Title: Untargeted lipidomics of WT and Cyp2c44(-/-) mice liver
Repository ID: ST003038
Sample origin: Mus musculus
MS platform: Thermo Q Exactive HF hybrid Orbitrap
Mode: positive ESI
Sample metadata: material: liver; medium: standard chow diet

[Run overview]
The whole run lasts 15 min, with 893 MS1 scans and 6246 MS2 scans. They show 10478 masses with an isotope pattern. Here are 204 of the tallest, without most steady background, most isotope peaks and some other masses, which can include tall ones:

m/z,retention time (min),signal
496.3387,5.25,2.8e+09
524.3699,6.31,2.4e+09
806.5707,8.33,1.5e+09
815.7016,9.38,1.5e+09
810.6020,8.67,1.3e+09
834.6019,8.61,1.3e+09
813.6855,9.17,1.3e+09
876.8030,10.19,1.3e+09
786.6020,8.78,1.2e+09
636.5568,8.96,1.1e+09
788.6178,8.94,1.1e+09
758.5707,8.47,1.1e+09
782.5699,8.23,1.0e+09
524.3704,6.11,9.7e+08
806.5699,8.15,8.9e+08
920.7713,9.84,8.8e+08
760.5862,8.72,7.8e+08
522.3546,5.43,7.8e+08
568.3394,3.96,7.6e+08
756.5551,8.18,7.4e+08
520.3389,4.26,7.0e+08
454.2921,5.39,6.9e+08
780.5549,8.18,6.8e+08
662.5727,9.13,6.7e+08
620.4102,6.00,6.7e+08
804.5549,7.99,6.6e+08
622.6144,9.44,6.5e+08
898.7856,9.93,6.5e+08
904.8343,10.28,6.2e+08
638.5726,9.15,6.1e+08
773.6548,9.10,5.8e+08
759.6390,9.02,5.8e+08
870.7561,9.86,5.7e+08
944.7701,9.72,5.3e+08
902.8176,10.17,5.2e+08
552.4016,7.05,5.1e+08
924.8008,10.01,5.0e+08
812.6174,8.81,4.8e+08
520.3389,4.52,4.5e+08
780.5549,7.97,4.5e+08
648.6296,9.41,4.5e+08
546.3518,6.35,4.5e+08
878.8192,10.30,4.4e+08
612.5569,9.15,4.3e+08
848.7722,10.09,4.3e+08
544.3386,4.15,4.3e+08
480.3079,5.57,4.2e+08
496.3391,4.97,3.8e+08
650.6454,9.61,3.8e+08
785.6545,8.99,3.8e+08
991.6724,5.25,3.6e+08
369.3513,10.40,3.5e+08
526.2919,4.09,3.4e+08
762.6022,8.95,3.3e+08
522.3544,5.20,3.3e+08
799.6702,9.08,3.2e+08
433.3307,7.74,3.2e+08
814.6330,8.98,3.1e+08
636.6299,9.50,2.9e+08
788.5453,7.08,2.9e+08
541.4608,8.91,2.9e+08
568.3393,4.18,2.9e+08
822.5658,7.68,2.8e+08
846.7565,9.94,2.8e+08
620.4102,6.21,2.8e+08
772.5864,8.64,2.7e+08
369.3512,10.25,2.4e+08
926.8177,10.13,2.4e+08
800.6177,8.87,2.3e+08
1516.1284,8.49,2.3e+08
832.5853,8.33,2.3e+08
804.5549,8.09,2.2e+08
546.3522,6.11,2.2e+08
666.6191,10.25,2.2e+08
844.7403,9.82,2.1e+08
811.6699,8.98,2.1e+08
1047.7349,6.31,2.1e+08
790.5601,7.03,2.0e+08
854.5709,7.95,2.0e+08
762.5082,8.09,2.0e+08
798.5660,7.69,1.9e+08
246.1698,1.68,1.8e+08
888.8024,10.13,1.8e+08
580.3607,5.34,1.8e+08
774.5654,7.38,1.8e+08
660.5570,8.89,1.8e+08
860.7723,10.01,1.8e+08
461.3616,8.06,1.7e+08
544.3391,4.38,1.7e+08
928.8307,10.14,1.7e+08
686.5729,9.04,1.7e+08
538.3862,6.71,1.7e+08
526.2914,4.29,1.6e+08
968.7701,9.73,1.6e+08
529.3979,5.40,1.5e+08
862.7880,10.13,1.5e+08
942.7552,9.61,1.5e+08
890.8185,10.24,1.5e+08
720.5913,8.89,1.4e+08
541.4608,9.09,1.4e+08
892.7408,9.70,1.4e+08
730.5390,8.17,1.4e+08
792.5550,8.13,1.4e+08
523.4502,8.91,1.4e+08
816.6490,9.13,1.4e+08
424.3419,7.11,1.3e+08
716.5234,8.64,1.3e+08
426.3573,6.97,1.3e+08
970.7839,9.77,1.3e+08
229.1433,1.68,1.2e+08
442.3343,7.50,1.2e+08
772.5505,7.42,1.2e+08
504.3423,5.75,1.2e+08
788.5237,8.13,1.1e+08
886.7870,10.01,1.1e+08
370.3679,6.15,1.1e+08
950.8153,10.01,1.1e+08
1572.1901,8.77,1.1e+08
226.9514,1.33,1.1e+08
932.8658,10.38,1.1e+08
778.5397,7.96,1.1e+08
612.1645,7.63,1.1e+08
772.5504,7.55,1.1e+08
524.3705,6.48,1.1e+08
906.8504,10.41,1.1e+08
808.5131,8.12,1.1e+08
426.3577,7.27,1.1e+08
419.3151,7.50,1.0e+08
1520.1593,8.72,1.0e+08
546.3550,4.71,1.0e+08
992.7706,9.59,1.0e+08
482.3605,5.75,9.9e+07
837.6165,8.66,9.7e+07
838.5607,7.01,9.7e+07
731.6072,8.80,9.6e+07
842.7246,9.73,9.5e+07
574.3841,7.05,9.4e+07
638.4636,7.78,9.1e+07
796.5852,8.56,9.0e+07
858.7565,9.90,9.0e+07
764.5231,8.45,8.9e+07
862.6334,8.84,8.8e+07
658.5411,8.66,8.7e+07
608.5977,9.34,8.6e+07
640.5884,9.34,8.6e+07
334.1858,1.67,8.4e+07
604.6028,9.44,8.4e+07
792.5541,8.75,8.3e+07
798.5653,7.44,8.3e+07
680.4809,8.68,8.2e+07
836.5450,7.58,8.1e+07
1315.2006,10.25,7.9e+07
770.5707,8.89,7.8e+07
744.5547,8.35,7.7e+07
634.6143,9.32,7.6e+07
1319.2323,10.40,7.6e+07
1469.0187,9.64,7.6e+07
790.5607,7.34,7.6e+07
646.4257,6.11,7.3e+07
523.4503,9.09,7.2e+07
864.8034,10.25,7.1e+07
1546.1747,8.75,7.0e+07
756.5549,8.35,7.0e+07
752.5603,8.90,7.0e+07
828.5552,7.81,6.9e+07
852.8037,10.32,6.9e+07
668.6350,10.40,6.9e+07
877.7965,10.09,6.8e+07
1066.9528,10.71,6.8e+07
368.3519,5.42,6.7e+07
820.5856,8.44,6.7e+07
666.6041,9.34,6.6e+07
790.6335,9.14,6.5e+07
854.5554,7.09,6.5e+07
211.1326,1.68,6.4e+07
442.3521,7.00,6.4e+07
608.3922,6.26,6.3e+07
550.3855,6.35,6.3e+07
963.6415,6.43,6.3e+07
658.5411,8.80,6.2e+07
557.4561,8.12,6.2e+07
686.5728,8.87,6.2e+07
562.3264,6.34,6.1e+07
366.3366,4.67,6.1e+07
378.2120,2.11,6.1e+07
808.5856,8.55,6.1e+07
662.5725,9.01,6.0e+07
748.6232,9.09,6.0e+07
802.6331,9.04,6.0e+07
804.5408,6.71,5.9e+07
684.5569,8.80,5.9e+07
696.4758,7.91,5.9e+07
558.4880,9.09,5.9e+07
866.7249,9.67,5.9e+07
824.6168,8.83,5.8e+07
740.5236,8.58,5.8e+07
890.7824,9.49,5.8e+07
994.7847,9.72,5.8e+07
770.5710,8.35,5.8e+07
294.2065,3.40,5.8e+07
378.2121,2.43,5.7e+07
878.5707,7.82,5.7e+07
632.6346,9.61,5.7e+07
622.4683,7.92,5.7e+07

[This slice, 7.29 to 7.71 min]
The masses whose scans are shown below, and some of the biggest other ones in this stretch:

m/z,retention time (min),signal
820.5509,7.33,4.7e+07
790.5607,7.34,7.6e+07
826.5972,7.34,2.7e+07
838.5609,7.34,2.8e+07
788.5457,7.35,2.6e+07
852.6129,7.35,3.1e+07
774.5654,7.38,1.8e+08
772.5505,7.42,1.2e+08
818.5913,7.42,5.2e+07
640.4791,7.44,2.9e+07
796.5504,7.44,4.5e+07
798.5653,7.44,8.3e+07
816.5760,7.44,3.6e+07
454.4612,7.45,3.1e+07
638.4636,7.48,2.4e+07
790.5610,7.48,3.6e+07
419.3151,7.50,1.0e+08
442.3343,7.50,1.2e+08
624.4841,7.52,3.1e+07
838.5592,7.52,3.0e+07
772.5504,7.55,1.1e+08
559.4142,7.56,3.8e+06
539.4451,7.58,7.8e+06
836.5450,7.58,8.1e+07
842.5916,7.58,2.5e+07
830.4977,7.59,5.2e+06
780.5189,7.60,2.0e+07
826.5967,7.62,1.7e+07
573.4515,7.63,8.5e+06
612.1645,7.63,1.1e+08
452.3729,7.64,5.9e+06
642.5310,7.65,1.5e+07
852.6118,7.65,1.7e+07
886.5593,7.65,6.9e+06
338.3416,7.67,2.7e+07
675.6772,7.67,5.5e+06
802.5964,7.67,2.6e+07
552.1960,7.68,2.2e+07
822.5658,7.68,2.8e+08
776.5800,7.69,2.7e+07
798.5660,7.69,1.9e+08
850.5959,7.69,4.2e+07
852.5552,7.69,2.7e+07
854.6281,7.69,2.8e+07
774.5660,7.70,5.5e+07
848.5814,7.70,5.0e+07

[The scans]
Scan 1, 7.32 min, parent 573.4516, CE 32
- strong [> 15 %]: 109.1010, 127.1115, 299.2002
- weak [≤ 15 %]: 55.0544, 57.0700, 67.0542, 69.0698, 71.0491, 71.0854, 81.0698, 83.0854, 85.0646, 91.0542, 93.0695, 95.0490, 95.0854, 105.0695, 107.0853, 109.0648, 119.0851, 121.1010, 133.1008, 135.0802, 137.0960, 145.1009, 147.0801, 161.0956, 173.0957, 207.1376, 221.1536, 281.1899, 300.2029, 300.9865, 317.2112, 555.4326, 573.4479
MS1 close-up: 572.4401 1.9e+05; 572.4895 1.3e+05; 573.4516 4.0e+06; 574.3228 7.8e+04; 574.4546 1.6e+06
Ion formula C36H61O5+; adduct and structure open.
Fragment ions: 573.4479 C36H61O5+ precursor | 317.2112 C20H29O3+ | 299.2002 C20H27O2+ | 173.0957 C12H13O+ | 145.1009 C11H13+ | 127.1115 C8H15O+ | 109.1010 C8H13+ | 95.0490 C6H7O+ | 81.0698 C6H9+ | 69.0698 C5H9+ | 67.0542 C5H7+

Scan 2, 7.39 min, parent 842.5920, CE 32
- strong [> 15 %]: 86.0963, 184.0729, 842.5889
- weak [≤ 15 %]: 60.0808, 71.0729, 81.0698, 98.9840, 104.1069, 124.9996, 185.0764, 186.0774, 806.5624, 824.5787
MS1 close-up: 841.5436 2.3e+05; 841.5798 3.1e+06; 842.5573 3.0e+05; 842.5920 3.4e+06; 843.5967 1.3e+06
Tentatively the lipid PC 38:4;O2 (C46H84NO10P, [M+H]+).
Fragment ions: 842.5889 C46H85NO10P+ precursor | 824.5787 C46H83NO9P+ (H2O lost) | 184.0729 C5H15NO4P+ | 124.9996 C2H6O4P+ | 86.0963 C5H12N+ | 60.0808 C3H10N+

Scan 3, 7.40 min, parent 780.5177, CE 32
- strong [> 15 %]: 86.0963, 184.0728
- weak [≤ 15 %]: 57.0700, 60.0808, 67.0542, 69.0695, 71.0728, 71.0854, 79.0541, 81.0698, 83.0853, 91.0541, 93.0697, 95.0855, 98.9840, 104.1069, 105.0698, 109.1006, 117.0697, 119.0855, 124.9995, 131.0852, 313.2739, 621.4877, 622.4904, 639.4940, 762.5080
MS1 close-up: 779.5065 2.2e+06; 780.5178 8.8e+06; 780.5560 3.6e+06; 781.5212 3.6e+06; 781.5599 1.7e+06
Ion formula C43H75NO9P+; adduct and structure open. This scan alone may not settle the call.
Fragment ions: 184.0728 C5H15NO4P+ | 124.9995 C2H6O4P+ | 86.0963 C5H12N+ | 60.0808 C3H10N+

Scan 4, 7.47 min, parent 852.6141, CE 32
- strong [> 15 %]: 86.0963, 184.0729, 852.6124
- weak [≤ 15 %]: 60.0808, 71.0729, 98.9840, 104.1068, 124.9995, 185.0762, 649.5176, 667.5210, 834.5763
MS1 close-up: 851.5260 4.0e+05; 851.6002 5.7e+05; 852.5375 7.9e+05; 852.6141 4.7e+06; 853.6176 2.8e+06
Probably PC 40:5;O, C48H86NO9P, as [M+H]+.
Fragment ions: 852.6124 C48H87NO9P+ precursor | 184.0729 C5H15NO4P+ | 124.9995 C2H6O4P+ | 86.0963 C5H12N+

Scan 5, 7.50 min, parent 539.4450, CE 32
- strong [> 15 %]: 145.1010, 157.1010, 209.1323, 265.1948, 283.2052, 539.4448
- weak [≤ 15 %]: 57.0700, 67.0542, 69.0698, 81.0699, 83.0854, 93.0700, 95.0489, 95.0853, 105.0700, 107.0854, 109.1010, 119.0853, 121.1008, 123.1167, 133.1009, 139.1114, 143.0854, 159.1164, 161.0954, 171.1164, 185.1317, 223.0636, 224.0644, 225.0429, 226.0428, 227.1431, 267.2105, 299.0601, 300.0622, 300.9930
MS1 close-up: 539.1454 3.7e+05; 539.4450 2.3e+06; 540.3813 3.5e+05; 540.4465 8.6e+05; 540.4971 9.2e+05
Tentative composition C36H59O3+.
Fragment ions: 539.4448 C36H59O3+ precursor | 283.2052 C20H27O+ | 267.2105 C20H27+ | 265.1948 C20H25+ | 227.1431 C16H19O+ | 209.1323 C16H17+ | 185.1317 C14H17+ | 171.1164 C13H15+ | 161.0954 C11H13O+ | 159.1164 C12H15+ | 157.1010 C12H13+ | 145.1010 C11H13+ | 143.0854 C11H11+ | 139.1114 C9H15O+ | 133.1009 C10H13+ | 119.0853 C9H11+ | 109.1010 C8H13+ | 107.0854 C8H11+ | 105.0700 C8H9+ | 95.0853 C7H11+ | 95.0489 C6H7O+ | 93.0700 C7H9+ | 83.0854 C6H11+ | 81.0699 C6H9+ | 69.0698 C5H9+ | 67.0542 C5H7+ | 57.0700 C4H9+

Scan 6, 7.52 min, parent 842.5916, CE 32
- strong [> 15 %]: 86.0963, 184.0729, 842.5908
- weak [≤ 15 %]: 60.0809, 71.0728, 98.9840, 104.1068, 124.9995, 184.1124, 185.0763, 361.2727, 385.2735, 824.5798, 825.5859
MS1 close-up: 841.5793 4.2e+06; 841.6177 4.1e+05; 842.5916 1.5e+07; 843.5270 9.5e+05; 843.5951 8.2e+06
Tentatively the lipid PC 38:4;O2 (C46H84NO10P, [M+H]+).
Fragment ions: 842.5908 C46H85NO10P+ precursor | 824.5798 C46H83NO9P+ (H2O lost) | 184.0729 C5H15NO4P+ | 124.9995 C2H6O4P+ | 86.0963 C5H12N+ | 60.0809 C3H10N+

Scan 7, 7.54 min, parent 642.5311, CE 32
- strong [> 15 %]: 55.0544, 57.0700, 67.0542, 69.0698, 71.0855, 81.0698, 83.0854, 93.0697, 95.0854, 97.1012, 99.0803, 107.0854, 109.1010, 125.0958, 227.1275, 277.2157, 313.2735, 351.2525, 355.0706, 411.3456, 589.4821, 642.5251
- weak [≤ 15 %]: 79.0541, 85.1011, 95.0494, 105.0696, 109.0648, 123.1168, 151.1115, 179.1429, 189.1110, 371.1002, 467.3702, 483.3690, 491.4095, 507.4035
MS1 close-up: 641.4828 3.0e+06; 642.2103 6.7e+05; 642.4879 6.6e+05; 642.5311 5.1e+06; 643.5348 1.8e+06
Likely formula C37H68O7 ([M+NH4]+, ion C37H72NO7+).
Fragment ions: 642.5251 C37H72NO7+ precursor | 589.4821 C37H65O5+ (2 H2O + NH3 lost) | 483.3690 C28H51O6+ | 467.3702 C28H51O5+ | 411.3456 C25H47O4+ | 351.2525 C21H35O4+ | 313.2735 C19H37O3+ | 277.2157 C18H29O2+ | 227.1275 C12H19O4+ | 189.1110 C9H17O4+ | 179.1429 C12H19O+ | 151.1115 C10H15O+ | 125.0958 C8H13O+ | 109.1010 C8H13+ | 109.0648 C7H9O+ | 107.0854 C8H11+ | 105.0696 C8H9+ | 99.0803 C6H11O+ | 97.1012 C7H13+ | 95.0854 C7H11+ | 95.0494 C6H7O+ | 93.0697 C7H9+ | 85.1011 C6H13+ | 83.0854 C6H11+ | 81.0698 C6H9+ | 79.0541 C6H7+ | 71.0855 C5H11+ | 69.0698 C5H9+ | 67.0542 C5H7+ | 57.0700 C4H9+ | 55.0544 C4H7+

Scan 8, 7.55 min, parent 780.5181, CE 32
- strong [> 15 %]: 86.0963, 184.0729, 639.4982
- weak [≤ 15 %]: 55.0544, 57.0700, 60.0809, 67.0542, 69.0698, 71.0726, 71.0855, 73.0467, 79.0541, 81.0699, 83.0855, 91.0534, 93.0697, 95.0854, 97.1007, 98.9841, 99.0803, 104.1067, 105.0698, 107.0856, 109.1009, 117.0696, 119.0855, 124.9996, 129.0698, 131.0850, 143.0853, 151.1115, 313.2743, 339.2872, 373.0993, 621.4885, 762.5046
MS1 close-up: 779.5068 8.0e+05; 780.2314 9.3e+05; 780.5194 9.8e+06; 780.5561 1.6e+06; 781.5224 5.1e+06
Tentative composition C43H75NO9P+. Another ion of the same compound would help confirm this.
Fragment ions: 639.4982 C41H67O5+ | 184.0729 C5H15NO4P+ | 124.9996 C2H6O4P+ | 86.0963 C5H12N+ | 71.0855 C5H11+ | 60.0809 C3H10N+

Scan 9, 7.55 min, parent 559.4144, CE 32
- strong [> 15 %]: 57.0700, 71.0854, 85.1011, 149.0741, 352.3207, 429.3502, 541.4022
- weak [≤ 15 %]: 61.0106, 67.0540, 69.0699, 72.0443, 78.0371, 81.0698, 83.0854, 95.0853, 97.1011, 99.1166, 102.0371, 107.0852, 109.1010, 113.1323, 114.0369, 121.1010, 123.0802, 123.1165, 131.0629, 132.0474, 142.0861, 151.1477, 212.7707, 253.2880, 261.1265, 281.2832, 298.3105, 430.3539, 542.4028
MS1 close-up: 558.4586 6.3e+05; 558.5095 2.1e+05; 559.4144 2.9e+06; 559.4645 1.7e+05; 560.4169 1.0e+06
Likely formula C30H58N2O5S ([M+H]+, ion C30H59N2O5S+).
Fragment ions: 541.4022 C30H57N2O4S+ (H2O lost) | 429.3502 C24H49N2O2S+ | 352.3207 C22H42NO2+ | 149.0741 C5H13N2OS+ | 132.0474 C5H10NOS+ | 114.0369 C5H8NS+ | 109.1010 C8H13+ | 102.0371 C4H8NS+ | 95.0853 C7H11+ | 85.1011 C6H13+ | 81.0698 C6H9+ | 78.0371 C2H8NS+ | 72.0443 C3H6NO+ | 71.0854 C5H11+ | 69.0699 C5H9+ | 57.0700 C4H9+

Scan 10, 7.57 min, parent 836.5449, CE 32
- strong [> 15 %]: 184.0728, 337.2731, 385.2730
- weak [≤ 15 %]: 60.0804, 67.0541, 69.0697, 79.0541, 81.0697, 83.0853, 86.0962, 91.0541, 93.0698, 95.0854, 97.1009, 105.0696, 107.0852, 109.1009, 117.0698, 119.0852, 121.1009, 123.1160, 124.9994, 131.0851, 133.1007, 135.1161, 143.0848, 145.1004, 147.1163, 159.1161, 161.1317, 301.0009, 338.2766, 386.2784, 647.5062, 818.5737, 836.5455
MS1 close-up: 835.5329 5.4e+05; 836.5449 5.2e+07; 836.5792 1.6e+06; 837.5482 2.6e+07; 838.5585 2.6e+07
Ion formula C46H79NO10P+; adduct and structure open. Class: Glycerophospholipids.
Fragment ions: 836.5455 C46H79NO10P+ precursor | 337.2731 C21H37O3+ | 184.0728 C5H15NO4P+ | 119.0852 C9H11+ | 109.1009 C8H13+ | 105.0696 C8H9+ | 95.0854 C7H11+ | 93.0698 C7H9+ | 91.0541 C7H7+ | 86.0962 C5H12N+ | 81.0697 C6H9+ | 79.0541 C6H7+ | 69.0697 C5H9+ | 67.0541 C5H7+

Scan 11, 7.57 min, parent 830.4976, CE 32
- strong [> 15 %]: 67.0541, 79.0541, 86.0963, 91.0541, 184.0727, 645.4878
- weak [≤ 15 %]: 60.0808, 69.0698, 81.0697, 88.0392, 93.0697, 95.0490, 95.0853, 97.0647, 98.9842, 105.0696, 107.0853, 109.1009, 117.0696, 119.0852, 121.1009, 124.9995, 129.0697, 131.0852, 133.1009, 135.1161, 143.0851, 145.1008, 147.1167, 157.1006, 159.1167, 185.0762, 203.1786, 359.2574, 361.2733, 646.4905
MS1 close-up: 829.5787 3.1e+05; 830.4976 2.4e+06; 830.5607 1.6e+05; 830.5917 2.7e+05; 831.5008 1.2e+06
Fragments are those of a phosphatidylserine. Mass fits PS 40:9, C46H72NO10P, as [M+H]+.
Fragment ions: 361.2733 C23H37O3+ | 359.2574 C23H35O3+ | 145.1008 C11H13+ | 133.1009 C10H13+ | 131.0852 C10H11+ | 119.0852 C9H11+ | 117.0696 C9H9+ | 109.1009 C8H13+ | 107.0853 C8H11+ | 105.0696 C8H9+ | 95.0853 C7H11+ | 93.0697 C7H9+ | 91.0541 C7H7+ | 81.0697 C6H9+ | 79.0541 C6H7+ | 69.0698 C5H9+ | 67.0541 C5H7+

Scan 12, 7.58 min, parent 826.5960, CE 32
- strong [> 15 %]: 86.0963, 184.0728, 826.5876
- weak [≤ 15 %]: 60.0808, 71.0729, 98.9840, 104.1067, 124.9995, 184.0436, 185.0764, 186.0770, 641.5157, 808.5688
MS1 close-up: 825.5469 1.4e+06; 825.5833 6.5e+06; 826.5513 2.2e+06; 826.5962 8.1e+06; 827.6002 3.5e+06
Likely formula C46H84NO9P ([M+H]+, ion C46H85NO9P+).
Fragment ions: 826.5876 C46H85NO9P+ precursor | 184.0728 C5H15NO4P+ | 124.9995 C2H6O4P+ | 86.0963 C5H12N+ | 60.0808 C3H10N+

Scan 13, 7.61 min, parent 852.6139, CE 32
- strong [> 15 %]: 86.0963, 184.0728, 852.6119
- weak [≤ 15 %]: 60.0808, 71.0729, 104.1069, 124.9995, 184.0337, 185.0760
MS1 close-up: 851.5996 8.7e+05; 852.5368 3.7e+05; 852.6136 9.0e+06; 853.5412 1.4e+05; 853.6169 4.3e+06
Probably PC 40:5;O, C48H86NO9P, as [M+H]+.
Fragment ions: 852.6119 C48H87NO9P+ precursor | 184.0728 C5H15NO4P+ | 124.9995 C2H6O4P+ | 86.0963 C5H12N+

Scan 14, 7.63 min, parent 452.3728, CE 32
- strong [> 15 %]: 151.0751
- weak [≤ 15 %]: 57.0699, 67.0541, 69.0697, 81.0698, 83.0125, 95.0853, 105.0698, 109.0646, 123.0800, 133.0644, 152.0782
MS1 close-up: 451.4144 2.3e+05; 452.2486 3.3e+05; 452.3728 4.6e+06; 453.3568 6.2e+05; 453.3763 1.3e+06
Candidate ion formulas, none certain: C27H50NO4+, score 0.89. If C27H50NO4+: fragment formulas: 151.0751 C9H11O2+, 109.0646 C7H9O+. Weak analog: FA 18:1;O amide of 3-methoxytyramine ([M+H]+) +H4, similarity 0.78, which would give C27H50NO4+.

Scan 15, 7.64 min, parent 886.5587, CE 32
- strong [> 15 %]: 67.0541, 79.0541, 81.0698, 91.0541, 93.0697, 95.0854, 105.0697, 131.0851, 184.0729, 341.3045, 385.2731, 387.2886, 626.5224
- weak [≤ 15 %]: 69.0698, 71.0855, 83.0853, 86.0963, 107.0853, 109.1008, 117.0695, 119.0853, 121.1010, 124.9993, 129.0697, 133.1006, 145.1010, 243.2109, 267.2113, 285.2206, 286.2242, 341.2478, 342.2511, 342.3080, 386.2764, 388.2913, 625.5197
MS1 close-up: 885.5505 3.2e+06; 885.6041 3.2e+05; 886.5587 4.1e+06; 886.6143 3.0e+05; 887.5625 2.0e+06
Likely formula C50H80NO10P ([M+H]+, ion C50H81NO10P+).
Fragment ions: 626.5224 C37H73NO4P+ | 387.2886 C25H39O3+ | 341.3045 C21H41O3+ | 341.2478 C23H33O2+ | 285.2206 C20H29O+ | 267.2113 C20H27+ | 243.2109 C18H27+ | 184.0729 C5H15NO4P+ | 145.1010 C11H13+ | 133.1006 C10H13+ | 131.0851 C10H11+ | 129.0697 C10H9+ | 124.9993 C2H6O4P+ | 119.0853 C9H11+ | 117.0695 C9H9+ | 109.1008 C8H13+ | 107.0853 C8H11+ | 105.0697 C8H9+ | 95.0854 C7H11+ | 93.0697 C7H9+ | 91.0541 C7H7+ | 86.0963 C5H12N+ | 83.0853 C6H11+ | 81.0698 C6H9+ | 79.0541 C6H7+ | 71.0855 C5H11+ | 69.0698 C5H9+ | 67.0541 C5H7+

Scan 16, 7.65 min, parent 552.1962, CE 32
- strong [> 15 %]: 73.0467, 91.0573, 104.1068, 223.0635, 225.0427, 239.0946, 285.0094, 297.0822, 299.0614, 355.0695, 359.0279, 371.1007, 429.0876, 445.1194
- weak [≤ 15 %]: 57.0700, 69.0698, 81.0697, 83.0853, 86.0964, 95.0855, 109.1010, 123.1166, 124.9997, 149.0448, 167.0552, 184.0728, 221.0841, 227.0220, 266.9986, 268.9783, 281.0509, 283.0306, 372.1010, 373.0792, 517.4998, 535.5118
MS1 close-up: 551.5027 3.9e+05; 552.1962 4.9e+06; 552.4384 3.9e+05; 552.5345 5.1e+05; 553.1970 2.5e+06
Likely siloxane background ion.

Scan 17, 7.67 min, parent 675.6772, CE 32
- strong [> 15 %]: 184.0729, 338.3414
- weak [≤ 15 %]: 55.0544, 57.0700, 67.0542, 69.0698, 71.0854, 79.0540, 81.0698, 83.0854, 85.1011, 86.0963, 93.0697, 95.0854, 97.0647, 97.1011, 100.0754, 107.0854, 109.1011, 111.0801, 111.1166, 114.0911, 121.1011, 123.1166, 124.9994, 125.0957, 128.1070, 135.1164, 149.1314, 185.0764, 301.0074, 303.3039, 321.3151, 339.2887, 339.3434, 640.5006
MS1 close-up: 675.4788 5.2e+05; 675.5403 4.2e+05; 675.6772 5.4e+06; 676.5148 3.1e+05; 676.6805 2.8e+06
Tentative composition C44H87N2O2+.
Fragment ions: 338.3414 C22H44NO+ | 321.3151 C22H41O+ | 303.3039 C22H39+ | 135.1164 C10H15+ | 111.1166 C8H15+ | 109.1011 C8H13+ | 97.1011 C7H13+ | 95.0854 C7H11+ | 93.0697 C7H9+ | 86.0963 C5H12N+ | 83.0854 C6H11+ | 81.0698 C6H9+ | 71.0854 C5H11+ | 69.0698 C5H9+ | 67.0542 C5H7+ | 57.0700 C4H9+ | 55.0544 C4H7+

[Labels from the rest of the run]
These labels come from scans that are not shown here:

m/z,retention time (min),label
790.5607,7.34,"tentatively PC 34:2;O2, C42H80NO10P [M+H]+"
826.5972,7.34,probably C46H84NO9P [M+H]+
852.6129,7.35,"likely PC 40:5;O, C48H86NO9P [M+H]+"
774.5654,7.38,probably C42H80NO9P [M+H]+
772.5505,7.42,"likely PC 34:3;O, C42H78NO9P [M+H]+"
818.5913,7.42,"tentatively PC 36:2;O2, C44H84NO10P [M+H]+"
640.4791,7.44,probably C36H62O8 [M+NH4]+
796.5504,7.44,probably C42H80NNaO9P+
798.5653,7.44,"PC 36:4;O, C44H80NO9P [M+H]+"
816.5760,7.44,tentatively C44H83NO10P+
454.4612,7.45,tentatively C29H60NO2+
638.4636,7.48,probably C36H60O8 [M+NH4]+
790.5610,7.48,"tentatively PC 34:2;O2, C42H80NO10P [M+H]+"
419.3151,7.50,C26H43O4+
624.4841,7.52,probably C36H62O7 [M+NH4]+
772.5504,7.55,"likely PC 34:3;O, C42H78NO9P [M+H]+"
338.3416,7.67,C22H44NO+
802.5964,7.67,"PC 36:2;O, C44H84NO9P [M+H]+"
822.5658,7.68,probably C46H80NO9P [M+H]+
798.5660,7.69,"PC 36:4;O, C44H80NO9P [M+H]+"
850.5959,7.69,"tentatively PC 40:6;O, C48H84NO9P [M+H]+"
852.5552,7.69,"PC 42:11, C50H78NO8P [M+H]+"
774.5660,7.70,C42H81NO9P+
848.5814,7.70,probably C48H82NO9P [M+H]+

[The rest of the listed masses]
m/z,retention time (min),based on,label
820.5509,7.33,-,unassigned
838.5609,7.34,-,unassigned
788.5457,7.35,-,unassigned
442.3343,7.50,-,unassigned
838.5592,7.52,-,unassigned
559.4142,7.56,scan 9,probably C30H58N2O5S [M+H]+
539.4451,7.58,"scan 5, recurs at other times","tentatively C36H59O3+ (perhaps background, or a peak's tail)"
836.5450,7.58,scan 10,C46H79NO10P+
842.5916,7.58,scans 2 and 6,"tentatively PC 38:4;O2, C46H84NO10P [M+H]+"
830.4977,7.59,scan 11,"PS 40:9, C46H72NO10P [M+H]+"
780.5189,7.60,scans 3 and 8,probably C43H75NO9P+
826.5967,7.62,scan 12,probably C46H84NO9P [M+H]+
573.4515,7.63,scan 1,C36H61O5+
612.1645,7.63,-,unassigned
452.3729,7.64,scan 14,unassigned
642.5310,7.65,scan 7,probably C37H68O7 [M+NH4]+
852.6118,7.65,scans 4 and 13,"likely PC 40:5;O, C48H86NO9P [M+H]+"
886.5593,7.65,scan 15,probably C50H80NO10P [M+H]+
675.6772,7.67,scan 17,tentatively C44H87N2O2+
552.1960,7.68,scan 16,probably a siloxane background ion
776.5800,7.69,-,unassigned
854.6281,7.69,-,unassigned